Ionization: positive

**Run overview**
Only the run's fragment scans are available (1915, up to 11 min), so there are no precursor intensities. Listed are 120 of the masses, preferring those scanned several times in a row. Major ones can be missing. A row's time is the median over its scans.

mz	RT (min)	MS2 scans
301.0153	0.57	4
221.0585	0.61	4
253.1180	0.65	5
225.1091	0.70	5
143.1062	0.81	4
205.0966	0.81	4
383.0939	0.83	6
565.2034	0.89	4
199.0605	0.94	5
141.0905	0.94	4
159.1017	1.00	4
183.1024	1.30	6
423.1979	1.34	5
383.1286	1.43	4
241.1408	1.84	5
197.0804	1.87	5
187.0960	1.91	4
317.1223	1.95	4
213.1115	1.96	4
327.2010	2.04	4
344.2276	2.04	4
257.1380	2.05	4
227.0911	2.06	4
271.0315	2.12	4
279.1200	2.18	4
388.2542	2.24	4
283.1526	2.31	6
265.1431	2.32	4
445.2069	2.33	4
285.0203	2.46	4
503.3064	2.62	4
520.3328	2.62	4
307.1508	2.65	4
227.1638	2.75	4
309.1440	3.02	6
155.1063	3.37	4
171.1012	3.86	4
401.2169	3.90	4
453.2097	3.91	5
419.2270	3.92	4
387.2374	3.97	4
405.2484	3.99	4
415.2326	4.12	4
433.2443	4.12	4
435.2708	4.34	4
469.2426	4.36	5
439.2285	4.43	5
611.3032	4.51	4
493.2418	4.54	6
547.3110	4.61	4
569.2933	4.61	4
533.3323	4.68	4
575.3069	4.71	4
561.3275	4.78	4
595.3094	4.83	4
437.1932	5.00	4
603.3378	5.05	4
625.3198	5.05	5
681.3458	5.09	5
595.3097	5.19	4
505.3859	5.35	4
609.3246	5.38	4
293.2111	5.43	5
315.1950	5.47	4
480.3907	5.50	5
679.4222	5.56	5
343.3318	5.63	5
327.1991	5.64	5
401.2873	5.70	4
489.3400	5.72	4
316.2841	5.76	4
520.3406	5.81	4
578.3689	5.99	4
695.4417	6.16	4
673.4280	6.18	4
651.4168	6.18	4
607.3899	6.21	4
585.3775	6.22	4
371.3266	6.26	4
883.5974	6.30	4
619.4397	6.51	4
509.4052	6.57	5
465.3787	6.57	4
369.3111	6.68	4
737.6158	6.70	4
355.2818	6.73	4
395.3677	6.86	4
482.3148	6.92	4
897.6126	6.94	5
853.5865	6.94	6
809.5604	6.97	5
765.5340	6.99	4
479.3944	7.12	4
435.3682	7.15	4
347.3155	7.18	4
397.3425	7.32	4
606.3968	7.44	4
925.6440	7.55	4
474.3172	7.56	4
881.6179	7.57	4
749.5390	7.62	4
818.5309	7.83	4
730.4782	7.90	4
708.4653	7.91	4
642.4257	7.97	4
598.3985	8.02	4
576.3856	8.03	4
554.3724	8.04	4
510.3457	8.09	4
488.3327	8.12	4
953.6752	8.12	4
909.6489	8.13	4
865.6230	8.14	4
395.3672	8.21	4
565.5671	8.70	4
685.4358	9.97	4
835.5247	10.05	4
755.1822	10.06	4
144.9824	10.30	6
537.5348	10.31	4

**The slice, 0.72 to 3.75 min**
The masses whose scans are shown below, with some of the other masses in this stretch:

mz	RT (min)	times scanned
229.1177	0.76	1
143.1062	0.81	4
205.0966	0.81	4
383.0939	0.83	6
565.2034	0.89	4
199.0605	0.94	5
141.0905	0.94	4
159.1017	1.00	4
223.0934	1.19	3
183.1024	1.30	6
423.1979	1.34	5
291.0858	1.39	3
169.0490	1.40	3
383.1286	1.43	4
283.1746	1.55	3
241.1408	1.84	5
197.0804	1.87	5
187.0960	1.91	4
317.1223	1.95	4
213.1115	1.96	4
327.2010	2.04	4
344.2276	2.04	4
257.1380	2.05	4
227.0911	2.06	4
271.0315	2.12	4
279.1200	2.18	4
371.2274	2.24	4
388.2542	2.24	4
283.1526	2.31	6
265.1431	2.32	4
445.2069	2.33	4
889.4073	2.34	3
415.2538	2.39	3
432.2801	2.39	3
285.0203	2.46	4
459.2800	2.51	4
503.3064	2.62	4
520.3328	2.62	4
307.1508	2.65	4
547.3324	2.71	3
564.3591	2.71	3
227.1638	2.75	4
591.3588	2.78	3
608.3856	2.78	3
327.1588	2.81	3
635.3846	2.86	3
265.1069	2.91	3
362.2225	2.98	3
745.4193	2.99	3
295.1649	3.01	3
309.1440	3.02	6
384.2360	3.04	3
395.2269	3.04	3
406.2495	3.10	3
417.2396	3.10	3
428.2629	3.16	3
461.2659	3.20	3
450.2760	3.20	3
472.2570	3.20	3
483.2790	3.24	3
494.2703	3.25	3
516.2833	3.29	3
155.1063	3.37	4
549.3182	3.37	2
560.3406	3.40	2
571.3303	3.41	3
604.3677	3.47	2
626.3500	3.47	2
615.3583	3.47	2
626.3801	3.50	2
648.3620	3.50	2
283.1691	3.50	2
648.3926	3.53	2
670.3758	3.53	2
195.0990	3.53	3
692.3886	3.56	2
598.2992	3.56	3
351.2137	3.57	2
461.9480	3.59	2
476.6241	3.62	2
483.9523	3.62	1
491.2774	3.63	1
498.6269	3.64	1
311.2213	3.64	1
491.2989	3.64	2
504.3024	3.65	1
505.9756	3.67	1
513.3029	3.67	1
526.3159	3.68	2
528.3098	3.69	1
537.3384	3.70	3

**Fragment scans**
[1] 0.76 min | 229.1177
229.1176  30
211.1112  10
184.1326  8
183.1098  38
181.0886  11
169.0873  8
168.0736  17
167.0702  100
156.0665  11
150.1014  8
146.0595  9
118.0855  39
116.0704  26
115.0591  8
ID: Tentative composition C10H17N2O4+. Estimated probability 0.80.
Peaks: m/z 116.0704 C5H10NO2+ (loss of C5H7NO2); m/z 118.0855 C5H12NO2+ (loss of C5H5NO2); m/z 146.0595 C9H8NO+; m/z 167.0702 C9H11O3+ (loss of CH6N2O); m/z 229.1176 C10H17N2O4+ (precursor)

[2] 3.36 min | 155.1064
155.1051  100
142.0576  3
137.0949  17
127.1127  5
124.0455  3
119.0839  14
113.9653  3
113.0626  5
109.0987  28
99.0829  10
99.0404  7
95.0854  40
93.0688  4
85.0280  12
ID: Composition C9H15O2+; not identified further. This scan alone may not settle the call.

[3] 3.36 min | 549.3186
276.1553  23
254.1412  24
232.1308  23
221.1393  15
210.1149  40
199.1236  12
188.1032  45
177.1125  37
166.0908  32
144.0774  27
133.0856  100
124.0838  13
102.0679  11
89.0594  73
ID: Small ions: 133.0856 C6H13O3+, 89.0594 C4H9O2+. Commonly read as 133.0856 (polyethylene glycol unit), 89.0594 (polyethylene glycol unit), though other structures fit.

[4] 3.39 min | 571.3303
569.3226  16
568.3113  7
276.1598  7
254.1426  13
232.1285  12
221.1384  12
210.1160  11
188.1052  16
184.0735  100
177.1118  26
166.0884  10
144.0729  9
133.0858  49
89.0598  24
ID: Small ions: 133.0858 C6H13O3+, 89.0598 C4H9O2+. Commonly read as 133.0858 (polyethylene glycol unit), 89.0598 (polyethylene glycol unit), though other structures fit.

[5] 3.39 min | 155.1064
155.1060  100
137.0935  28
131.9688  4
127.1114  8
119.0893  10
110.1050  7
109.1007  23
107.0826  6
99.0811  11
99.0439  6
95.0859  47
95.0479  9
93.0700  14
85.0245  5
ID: Likely formula C9H14O2 ([M+H]+, ion C9H15O2+). Estimated probability 0.92. Likely class: Lactones. This scan alone may not settle the call.
Peaks: m/z 93.0700 C7H9+ (loss of C2H6O2); m/z 95.0859 C7H11+ (loss of C2H4O2); m/z 99.0439 C5H7O2+ (loss of C4H8); m/z 99.0811 C6H11O+ (loss of C3H4O); m/z 109.1007 C8H13+ (loss of CH2O2); m/z 127.1114 C8H15O+ (loss of CO); m/z 155.1060 C9H15O2+ (precursor)
Structure candidates for C9H14O2 [M+H]+, most likely first: Octahydrocoumarin, trans-(-)-, O=C1CCC2CCCCC2O1: 0.30; 5-pent-1-enyloxolan-2-one, CCCC=CC1CCC(=O)O1: 0.16; 5-(3-methylbut-1-enyl)oxolan-2-one, CC(C)C=CC1CCC(=O)O1: 0.04; 5-(2,2-dimethylcyclopropyl)oxolan-2-one, CC1(C)CC1C1CCC(=O)O1: 0.03; something else: 0.47

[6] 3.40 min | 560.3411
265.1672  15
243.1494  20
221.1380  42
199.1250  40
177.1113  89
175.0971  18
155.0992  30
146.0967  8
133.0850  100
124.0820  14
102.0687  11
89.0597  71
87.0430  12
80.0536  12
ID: Tentative composition C28H50NO10+. This scan alone may not settle the call. Estimated probability 0.84.
Peaks: m/z 87.0430 C4H7O2+; m/z 89.0597 C4H9O2+; m/z 133.0850 C6H13O3+; m/z 146.0967 C10H12N+; m/z 175.0971 C8H15O4+; m/z 221.1380 C10H21O5+; m/z 265.1672 C15H23NO3+•

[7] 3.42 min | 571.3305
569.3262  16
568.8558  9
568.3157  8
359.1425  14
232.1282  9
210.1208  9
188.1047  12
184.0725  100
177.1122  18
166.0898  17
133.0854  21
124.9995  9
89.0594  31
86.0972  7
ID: Small ions: 89.0594 C4H9O2+. Commonly read as 89.0594 (polyethylene glycol unit), though other structures fit.

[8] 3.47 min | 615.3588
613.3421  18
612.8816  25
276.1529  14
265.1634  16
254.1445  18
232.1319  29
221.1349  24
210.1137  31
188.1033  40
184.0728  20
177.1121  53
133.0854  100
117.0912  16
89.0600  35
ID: Small ions: 133.0854 C6H13O3+, 117.0912 C6H13O2+, 89.0600 C4H9O2+. Commonly read as 133.0854 (polyethylene glycol unit), 89.0600 (polyethylene glycol unit), though other structures fit.

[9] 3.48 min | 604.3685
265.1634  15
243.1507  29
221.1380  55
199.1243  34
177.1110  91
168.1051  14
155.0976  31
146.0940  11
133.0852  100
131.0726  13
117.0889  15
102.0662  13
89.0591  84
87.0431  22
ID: Composition C30H54NO11+; not identified further. This scan alone may not settle the call. Estimated probability 0.90.
Peaks: m/z 87.0431 C4H7O2+; m/z 89.0591 C4H9O2+; m/z 131.0726 C9H9N+•; m/z 133.0852 C6H13O3+; m/z 221.1380 C10H21O5+; m/z 265.1634 C12H25O6+

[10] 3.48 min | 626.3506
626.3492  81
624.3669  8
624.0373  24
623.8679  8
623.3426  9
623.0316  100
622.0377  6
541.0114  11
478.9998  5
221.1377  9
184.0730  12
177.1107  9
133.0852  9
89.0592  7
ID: Composition C30H53NNaO11+; not identified further. Another ion of the same compound would help confirm this.

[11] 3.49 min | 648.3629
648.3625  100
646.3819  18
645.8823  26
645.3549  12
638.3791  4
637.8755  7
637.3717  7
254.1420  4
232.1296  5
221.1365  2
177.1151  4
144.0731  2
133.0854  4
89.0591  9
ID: Small ions: 133.0854 C6H13O3+, 89.0591 C4H9O2+. Commonly read as 89.0591 (polyethylene glycol unit), though other structures fit.

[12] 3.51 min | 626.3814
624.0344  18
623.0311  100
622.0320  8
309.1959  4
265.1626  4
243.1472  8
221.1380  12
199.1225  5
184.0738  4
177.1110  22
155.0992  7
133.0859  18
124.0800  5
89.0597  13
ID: Small ions: 133.0859 C6H13O3+, 89.0597 C4H9O2+. Commonly read as 133.0859 (polyethylene glycol unit), though other structures fit.

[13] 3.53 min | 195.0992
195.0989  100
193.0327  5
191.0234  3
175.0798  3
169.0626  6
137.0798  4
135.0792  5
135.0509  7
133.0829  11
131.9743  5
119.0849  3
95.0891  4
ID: Tentative composition C9H16NaO3+. This scan alone may not settle the call.

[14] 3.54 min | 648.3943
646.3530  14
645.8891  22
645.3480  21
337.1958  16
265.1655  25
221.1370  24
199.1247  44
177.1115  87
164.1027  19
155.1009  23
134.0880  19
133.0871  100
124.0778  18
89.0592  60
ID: Tentative composition C32H58NO12+. This scan alone may not settle the call.

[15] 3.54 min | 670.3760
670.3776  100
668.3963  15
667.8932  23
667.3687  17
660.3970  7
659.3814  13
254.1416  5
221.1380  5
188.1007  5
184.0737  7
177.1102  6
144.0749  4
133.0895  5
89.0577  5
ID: Tentative composition C32H57NNaO12+. Another ion of the same compound would help confirm this.

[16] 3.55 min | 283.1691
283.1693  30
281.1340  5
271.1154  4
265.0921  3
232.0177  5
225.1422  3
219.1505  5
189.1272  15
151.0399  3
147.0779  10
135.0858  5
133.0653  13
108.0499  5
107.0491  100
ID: Composition C19H23O2+; not identified further. This scan alone may not settle the call. Estimated probability 0.93.
Peaks: m/z 107.0491 C7H7O+ (loss of C12H16O); m/z 133.0653 C9H9O+ (loss of C10H14O); m/z 189.1272 C13H17O+ (loss of C6H6O); m/z 283.1693 C19H23O2+ (precursor)

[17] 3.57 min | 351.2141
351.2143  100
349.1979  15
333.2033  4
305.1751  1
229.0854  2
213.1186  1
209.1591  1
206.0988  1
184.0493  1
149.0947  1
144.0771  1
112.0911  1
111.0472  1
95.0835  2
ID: Likely formula C18H32O5 ([M+Na]+, ion C18H32NaO5+).

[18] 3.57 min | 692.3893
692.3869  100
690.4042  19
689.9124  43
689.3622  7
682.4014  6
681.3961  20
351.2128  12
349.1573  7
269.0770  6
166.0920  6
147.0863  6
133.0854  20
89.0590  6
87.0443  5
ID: Small ions: 89.0590 C4H9O2+, 87.0443 C4H7O2+. Commonly read as 89.0590 (polyethylene glycol unit), though other structures fit.

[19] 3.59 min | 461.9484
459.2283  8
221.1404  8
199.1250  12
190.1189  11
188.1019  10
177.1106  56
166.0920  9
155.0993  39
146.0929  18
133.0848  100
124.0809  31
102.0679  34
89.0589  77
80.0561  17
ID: Small ions: 89.0589 C4H9O2+. Commonly read as 89.0589 (polyethylene glycol unit), though other structures fit.

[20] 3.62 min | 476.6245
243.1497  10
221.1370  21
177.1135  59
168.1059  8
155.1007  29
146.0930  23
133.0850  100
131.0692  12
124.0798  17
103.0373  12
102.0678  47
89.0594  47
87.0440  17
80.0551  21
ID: Small ions: 89.0594 C4H9O2+, 87.0440 C4H7O2+. Commonly read as 89.0594 (polyethylene glycol unit), though other structures fit.

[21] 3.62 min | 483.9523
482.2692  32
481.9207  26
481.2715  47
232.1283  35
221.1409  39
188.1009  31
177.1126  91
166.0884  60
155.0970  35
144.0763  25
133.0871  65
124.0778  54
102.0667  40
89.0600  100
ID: Small ions: 144.0763 C5H10N3O2+, 89.0600 C4H9O2+. Commonly read as 89.0600 (polyethylene glycol unit), though other structures fit.

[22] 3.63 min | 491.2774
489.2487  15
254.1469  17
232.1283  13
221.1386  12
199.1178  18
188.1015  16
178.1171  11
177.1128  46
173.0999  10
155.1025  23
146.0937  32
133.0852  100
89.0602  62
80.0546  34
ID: Small ions: 89.0602 C4H9O2+. Commonly read as 89.0602 (polyethylene glycol unit), though other structures fit.

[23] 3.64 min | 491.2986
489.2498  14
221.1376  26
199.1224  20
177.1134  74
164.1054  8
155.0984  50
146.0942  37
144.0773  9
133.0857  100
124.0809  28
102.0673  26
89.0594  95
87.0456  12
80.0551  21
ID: Tentative composition C28H43O7+. This scan alone may not settle the call. Estimated probability 0.88.

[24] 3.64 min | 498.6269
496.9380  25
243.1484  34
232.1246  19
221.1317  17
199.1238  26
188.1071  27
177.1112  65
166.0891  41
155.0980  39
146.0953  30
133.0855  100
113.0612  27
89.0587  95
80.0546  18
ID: Small ions: 133.0855 C6H13O3+, 89.0587 C4H9O2+. Commonly read as 133.0855 (polyethylene glycol unit), 89.0587 (polyethylene glycol unit), though other structures fit.

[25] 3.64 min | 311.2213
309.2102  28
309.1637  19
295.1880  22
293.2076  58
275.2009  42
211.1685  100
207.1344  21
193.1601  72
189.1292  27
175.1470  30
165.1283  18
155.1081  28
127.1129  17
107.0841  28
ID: Composition C18H31O4+; not identified further. This scan alone may not settle the call.

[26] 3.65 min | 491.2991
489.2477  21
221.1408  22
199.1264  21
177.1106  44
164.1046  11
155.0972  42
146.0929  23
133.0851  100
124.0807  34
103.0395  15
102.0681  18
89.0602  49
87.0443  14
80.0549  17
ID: Tentative composition C28H43O7+. This scan alone may not settle the call. Estimated probability 0.78.
Peaks: m/z 87.0443 C4H7O2+; m/z 103.0395 C4H7O3+

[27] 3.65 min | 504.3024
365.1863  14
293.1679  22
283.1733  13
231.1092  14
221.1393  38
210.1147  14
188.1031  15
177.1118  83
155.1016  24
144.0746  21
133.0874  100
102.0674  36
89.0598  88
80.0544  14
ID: Composition C21H46NO12+; not identified further. This scan alone may not settle the call. Estimated probability 0.91.
Peaks: m/z 89.0598 C4H9O2+; m/z 133.0874 C9H11N+•; m/z 283.1733 C12H27O7+

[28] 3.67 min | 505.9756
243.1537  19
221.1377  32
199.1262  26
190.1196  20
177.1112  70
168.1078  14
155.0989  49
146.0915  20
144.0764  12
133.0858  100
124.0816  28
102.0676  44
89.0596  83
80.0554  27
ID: Small ions: 146.0915 C5H12N3O2+, 144.0764 C5H10N3O2+, 133.0858 C6H13O3+, 89.0596 C4H9O2+. Commonly read as 133.0858 (polyethylene glycol unit), 89.0596 (polyethylene glycol unit), though other structures fit.

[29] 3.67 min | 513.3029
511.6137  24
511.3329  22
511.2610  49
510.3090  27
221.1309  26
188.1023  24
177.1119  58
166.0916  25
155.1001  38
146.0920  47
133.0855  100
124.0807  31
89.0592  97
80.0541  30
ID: Small ions: 146.0920 C5H12N3O2+, 133.0855 C6H13O3+, 89.0592 C4H9O2+. Commonly read as 133.0855 (polyethylene glycol unit), 89.0592 (polyethylene glycol unit), though other structures fit.

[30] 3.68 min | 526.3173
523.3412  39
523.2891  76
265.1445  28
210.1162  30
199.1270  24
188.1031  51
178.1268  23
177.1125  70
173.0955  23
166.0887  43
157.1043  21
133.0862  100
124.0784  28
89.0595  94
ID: Small ions: 133.0862 C6H13O3+, 89.0595 C4H9O2+. Commonly read as 133.0862 (polyethylene glycol unit), 89.0595 (polyethylene glycol unit), though other structures fit.

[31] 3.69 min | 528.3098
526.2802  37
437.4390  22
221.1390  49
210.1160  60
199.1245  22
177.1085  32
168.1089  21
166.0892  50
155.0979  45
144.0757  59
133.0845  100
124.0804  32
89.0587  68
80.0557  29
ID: Small ions: 144.0757 C5H10N3O2+.

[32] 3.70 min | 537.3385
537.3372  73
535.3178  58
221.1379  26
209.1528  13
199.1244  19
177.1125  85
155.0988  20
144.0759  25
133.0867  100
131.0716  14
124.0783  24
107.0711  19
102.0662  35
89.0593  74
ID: Tentative composition C27H54O6PS+. This scan alone may not settle the call.

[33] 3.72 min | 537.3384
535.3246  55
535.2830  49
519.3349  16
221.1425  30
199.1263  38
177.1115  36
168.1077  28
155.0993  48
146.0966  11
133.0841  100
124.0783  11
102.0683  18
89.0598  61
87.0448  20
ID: Tentative composition C27H54O6PS+. This scan alone may not settle the call.

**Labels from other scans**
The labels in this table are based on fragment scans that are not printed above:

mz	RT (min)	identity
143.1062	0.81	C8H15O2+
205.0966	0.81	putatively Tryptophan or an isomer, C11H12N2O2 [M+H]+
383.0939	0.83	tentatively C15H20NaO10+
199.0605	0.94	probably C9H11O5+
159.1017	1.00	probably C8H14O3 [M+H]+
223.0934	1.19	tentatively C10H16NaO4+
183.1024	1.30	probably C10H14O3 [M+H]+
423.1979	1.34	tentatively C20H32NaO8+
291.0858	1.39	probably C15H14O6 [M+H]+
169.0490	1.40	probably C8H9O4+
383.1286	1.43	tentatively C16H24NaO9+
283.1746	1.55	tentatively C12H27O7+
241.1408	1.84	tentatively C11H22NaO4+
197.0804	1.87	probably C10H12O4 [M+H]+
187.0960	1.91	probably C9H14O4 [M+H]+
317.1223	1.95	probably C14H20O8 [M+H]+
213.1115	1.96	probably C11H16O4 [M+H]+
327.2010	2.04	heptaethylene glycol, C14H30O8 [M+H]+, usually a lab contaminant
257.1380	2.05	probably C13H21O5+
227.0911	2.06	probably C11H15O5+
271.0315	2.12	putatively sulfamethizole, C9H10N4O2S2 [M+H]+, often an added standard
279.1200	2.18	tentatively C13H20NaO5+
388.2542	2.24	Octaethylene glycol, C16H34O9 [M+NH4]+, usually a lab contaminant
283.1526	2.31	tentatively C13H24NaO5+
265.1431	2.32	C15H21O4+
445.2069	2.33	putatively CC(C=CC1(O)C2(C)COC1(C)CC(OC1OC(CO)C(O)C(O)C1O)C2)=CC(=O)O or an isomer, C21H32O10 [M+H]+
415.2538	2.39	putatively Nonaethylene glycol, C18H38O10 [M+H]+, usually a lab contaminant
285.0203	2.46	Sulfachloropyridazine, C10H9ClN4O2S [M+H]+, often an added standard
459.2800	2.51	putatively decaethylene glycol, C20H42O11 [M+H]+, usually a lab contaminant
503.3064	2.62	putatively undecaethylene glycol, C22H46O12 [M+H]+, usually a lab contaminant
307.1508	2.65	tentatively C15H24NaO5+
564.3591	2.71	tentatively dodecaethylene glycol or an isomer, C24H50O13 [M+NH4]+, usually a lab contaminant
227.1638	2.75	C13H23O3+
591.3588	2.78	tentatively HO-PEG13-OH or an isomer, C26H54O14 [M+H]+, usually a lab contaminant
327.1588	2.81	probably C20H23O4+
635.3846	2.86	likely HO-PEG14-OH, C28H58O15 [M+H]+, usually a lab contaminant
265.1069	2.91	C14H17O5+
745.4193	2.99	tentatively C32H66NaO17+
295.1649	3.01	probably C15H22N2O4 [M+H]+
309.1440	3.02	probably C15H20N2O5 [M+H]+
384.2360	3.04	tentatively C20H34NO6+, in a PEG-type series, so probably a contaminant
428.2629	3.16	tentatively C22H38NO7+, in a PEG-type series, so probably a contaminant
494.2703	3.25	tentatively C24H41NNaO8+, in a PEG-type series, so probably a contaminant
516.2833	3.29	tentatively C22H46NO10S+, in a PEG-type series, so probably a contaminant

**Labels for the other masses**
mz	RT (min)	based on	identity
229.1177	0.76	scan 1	tentatively C10H17N2O4+
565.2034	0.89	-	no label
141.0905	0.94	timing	probably [M+H-H2O]+ of the molecule that gives 159.1017 (C8H14O3)
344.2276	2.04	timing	probably [M+NH4]+ of the molecule that gives 327.2010 (heptaethylene glycol), usually a lab contaminant
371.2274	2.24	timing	probably [M+H]+ of the molecule that gives 388.2542 (Octaethylene glycol), usually a lab contaminant
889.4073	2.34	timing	probably [2M+H]+ of the molecule that gives 445.2069 (C21H32O10)
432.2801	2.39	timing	probably [M+NH4]+ of the molecule that gives 415.2538 (putatively Nonaethylene glycol), usually a lab contaminant
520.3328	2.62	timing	probably [M+NH4]+ of the molecule that gives 503.3064 (putatively undecaethylene glycol), usually a lab contaminant
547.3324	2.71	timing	probably [M+H]+ of the molecule that gives 564.3591 (tentatively dodecaethylene glycol or an isomer), usually a lab contaminant
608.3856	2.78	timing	probably [M+NH4]+ of the molecule that gives 591.3588 (tentatively HO-PEG13-OH or an isomer), usually a lab contaminant
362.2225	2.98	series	likely a PEG-type polymer or detergent, in a series 44.026 Da apart in neutral mass
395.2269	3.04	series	likely a PEG-type polymer or detergent, in a series 44.026 Da apart in neutral mass
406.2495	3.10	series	likely a PEG-type polymer or detergent, in a series 44.026 Da apart in neutral mass
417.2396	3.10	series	likely a PEG-type polymer or detergent, in a series 44.026 Da apart in neutral mass
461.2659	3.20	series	likely a PEG-type polymer or detergent, in a series 44.026 Da apart in neutral mass
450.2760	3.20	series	likely a PEG-type polymer or detergent, in a series 44.026 Da apart in neutral mass
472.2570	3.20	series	likely a PEG-type polymer or detergent, in a series 44.026 Da apart in neutral mass
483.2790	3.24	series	likely a PEG-type polymer or detergent, in a series 44.026 Da apart in neutral mass
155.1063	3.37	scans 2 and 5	probably C9H14O2 [M+H]+
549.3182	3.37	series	likely a PEG-type polymer or detergent, in a series 44.026 Da apart in neutral mass
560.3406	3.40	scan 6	tentatively C28H50NO10+, in a PEG-type series, so probably a contaminant
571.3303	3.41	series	likely a PEG-type polymer or detergent, in a series 44.026 Da apart in neutral mass
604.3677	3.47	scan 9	probably C30H54NO11+, in a PEG-type series, so probably a contaminant
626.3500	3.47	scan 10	probably C30H53NNaO11+, in a PEG-type series, so probably a contaminant
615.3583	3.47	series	likely a PEG-type polymer or detergent, in a series 44.026 Da apart in neutral mass
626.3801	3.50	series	likely a PEG-type polymer or detergent, in a series 44.026 Da apart in neutral mass
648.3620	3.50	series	likely a PEG-type polymer or detergent, in a series 44.026 Da apart in neutral mass
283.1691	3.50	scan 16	probably C19H23O2+
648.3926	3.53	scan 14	tentatively C32H58NO12+, in a PEG-type series, so probably a contaminant
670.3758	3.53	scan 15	tentatively C32H57NNaO12+, in a PEG-type series, so probably a contaminant
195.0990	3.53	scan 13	tentatively C9H16NaO3+
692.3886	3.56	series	likely a PEG-type polymer or detergent, in a series 44.026 Da apart in neutral mass
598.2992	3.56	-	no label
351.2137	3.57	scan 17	probably C18H32O5 [M+Na]+
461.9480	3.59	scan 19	no label
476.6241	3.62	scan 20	no label
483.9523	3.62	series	likely a PEG-type polymer or detergent, in a series 44.026 Da apart in neutral mass
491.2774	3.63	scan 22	no label
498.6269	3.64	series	likely a PEG-type polymer or detergent, in a series 44.026 Da apart in neutral mass
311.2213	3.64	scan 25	probably C18H31O4+
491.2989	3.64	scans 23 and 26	tentatively C28H43O7+
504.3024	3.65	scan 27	probably C21H46NO12+
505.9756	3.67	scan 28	no label
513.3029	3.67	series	likely a PEG-type polymer or detergent, in a series 44.026 Da apart in neutral mass
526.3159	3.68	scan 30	no label
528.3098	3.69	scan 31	no label
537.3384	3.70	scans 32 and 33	tentatively C27H54O6PS+

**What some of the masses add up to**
- At 1.00 min, 2 masses probably come from one molecule, C8H14O3: 159.1017 [M+H]+ and 141.0905 [M+H-H2O]+.
- At 2.04 min, 2 masses probably come from one molecule, heptaethylene glycol (C14H30O8), usually a lab contaminant: 327.2010 [M+H]+ and 344.2276 [M+NH4]+.
- At 2.24 min, 2 masses probably come from one molecule, Octaethylene glycol (C16H34O9), usually a lab contaminant: 388.2542 [M+NH4]+ and 371.2274 [M+H]+.
- At 2.33 min, 2 masses probably come from one molecule, putatively CC(C=CC1(O)C2(C)COC1(C)CC(OC1OC(CO)C(O)C(O)C1O)C2)=CC(=O)O or an isomer (C21H32O10): 445.2069 [M+H]+ and 889.4073 [2M+H]+.
- At 2.39 min, 2 masses probably come from one molecule, putatively Nonaethylene glycol (C18H38O10), usually a lab contaminant: 415.2538 [M+H]+ and 432.2801 [M+NH4]+.
- At 2.62 min, 2 masses probably come from one molecule, putatively undecaethylene glycol (C22H46O12), usually a lab contaminant: 503.3064 [M+H]+ and 520.3328 [M+NH4]+.
- At 2.71 min, 2 masses probably come from one molecule, tentatively dodecaethylene glycol or an isomer (C24H50O13), usually a lab contaminant: 564.3591 [M+NH4]+ and 547.3324 [M+H]+.
- At 2.78 min, 2 masses probably come from one molecule, tentatively HO-PEG13-OH or an isomer (C26H54O14), usually a lab contaminant: 591.3588 [M+H]+ and 608.3856 [M+NH4]+.